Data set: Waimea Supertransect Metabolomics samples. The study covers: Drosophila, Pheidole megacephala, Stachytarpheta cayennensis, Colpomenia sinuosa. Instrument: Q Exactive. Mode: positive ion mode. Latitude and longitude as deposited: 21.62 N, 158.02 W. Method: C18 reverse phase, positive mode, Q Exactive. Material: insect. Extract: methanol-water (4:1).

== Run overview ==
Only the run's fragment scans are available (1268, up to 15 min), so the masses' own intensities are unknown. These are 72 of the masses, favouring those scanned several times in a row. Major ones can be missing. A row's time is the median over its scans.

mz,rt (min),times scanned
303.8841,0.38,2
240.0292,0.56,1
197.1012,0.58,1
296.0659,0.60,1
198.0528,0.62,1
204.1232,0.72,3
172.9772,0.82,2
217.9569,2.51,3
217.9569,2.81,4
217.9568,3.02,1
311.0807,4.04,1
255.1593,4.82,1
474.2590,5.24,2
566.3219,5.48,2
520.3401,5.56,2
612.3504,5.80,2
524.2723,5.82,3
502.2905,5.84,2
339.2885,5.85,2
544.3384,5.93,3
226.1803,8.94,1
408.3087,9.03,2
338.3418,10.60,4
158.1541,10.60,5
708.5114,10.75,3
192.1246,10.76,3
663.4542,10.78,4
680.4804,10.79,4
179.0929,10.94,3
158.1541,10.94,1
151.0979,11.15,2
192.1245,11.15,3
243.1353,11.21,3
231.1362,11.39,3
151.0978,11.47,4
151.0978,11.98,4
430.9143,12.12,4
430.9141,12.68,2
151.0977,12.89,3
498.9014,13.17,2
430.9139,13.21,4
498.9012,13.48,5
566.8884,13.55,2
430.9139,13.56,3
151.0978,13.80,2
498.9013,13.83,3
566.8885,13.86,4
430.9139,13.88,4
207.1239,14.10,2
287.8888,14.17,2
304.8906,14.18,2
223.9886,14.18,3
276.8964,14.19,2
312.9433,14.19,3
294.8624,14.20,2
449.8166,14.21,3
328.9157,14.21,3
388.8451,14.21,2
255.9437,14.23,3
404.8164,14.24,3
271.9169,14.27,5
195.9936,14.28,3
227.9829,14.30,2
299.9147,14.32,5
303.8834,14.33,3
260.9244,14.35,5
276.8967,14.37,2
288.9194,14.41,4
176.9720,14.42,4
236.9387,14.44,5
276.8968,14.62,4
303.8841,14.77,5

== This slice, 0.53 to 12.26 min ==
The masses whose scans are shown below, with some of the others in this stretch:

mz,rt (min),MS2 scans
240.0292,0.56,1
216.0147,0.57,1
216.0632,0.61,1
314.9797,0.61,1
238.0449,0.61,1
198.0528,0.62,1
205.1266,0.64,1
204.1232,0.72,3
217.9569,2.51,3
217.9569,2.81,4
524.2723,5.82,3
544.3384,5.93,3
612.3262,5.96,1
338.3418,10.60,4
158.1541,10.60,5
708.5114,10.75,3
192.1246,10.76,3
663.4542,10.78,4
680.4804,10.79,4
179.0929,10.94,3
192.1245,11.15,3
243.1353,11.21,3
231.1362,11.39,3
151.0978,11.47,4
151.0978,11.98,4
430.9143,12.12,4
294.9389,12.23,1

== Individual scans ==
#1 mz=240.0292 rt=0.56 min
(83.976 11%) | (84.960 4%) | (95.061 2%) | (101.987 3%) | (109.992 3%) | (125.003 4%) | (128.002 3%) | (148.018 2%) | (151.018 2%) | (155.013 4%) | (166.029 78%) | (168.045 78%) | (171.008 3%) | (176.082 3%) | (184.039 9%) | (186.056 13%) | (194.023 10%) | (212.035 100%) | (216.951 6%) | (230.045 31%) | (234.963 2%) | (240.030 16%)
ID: Mass differences fit CO to 212.035, CH2O2 to 194.023, C2H2O3 to 166.029.

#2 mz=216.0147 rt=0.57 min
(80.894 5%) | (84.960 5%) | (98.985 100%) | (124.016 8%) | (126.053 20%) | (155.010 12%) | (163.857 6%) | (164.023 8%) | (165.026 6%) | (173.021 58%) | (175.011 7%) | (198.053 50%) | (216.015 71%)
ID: Ion formula probably C6H8KN3NaO2+. This ion alone may not settle the call.

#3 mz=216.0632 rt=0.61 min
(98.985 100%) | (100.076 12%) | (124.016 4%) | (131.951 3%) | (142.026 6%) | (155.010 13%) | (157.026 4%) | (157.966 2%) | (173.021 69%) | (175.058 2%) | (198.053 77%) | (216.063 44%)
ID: Likely glycerol-3-phosphoethanolamine, NCCOP(=O)(O)OCC(O)CO (C5H14NO6P, [M+H]+).
Possible structures for C5H14NO6P [M+H]+ (probability): glycerol-3-phosphoethanolamine, NCCOP(=O)(O)OCC(O)CO 0.90 | other 0.10
Peak assignments: 98.985 = H4O4P+ (C5H11NO2 lost) | 100.076 = C5H10NO+ | 124.016 = C2H7NO3P+ (C3H8O3 lost) | 142.026 = C2H9NO4P+ (C3H6O2 lost) | 155.010 = C3H8O5P+ (C2H7NO lost) | 173.021 = C3H10O6P+ (C2H5N lost) | 198.053 = C5H13NO5P+ (H2O lost) | 216.063 = precursor

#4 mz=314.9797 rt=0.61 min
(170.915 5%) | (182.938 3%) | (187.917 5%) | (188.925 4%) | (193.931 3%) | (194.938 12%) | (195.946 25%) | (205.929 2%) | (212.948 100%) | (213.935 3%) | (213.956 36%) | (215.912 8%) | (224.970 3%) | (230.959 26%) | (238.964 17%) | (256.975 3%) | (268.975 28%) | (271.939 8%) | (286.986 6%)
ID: Likely inorganic or metal-containing ion.

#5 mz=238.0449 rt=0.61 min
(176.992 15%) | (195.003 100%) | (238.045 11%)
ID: Appears at about the same time as scan 3, and the two masses fit one molecule, C5H14NO6P, as [M+H]+ there and [M+Na]+ here. [M+Na]+ of C5H14NO6P; best candidate, uncertain: glycerol-3-phosphoethanolamine, NCCOP(=O)(O)OCC(O)CO. Class: Glycerophospholipids.
Possible structures for C5H14NO6P [M+Na]+ (probability): glycerol-3-phosphoethanolamine, NCCOP(=O)(O)OCC(O)CO 0.61 | other 0.39
Peak assignments: 176.992 = C3H7NaO5P+ (C2H7NO lost) | 195.003 = C3H9NaO6P+ (C2H5N lost) | 238.045 = precursor

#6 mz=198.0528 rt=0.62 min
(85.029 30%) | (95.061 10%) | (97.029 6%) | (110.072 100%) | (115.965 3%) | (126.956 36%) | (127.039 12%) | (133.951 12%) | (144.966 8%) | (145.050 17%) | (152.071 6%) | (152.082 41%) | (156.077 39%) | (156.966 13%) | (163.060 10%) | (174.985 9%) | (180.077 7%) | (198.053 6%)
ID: Ion formula probably C5H13NO5P+. This ion alone may not settle the call.

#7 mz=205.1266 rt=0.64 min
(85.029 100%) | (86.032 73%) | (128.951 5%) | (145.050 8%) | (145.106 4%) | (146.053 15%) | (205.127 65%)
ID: Ion formula C9H18NO4+; adduct and structure open. Class: Carboxylic acids and derivatives. The selected precursor is its M+1 isotope peak.

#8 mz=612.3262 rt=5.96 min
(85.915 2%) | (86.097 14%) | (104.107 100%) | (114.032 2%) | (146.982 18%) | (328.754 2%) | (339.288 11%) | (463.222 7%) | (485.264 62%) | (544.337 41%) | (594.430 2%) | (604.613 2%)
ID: Fragments with one fitting formula: 104.107 C5H14NO+, 86.097 C5H12N+. Often a marker: 104.107 (choline); isomers are possible. Candidate ion formulas, none certain: C31H47N3NaO8+, score 0.35.

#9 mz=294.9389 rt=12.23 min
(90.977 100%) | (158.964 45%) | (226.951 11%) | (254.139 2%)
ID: Likely salt cluster ion.

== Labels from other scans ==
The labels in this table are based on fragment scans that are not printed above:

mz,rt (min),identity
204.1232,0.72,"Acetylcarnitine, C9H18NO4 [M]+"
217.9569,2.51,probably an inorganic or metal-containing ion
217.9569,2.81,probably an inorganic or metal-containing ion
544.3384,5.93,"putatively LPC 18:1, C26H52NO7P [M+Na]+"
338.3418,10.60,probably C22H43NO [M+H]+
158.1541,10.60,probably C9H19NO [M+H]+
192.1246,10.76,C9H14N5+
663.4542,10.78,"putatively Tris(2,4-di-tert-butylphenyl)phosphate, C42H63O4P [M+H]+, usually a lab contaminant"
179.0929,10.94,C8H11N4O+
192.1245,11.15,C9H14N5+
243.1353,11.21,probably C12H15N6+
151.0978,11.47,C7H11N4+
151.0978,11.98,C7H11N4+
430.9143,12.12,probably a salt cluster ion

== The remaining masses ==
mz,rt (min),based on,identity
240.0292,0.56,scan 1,unknown
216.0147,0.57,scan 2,tentatively C6H8KN3NaO2+
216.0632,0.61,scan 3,"likely glycerol-3-phosphoethanolamine, C5H14NO6P [M+H]+"
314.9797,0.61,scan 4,probably an inorganic or metal-containing ion
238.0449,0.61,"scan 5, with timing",probably [M+Na]+ of the molecule that gives 216.0632 (likely glycerol-3-phosphoethanolamine)
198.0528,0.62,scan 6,tentatively C5H13NO5P+
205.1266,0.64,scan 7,perhaps an isotope peak of C9H18NO4+
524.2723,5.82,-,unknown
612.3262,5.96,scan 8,unknown
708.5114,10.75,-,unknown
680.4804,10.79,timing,"probably [M+NH4]+ of the molecule that gives 663.4542 (putatively Tris(2,4-di-tert-butylphenyl)phosphate), usually a lab contaminant"
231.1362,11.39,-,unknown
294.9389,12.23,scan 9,probably a salt cluster ion

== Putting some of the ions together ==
- At 0.61 min, 2 masses probably come from one molecule, likely glycerol-3-phosphoethanolamine (C5H14NO6P): 216.0632 [M+H]+ and 238.0449 [M+Na]+.
- At 10.78 min, 2 masses probably come from one molecule, putatively Tris(2,4-di-tert-butylphenyl)phosphate (C42H63O4P), usually a lab contaminant: 663.4542 [M+H]+ and 680.4804 [M+NH4]+.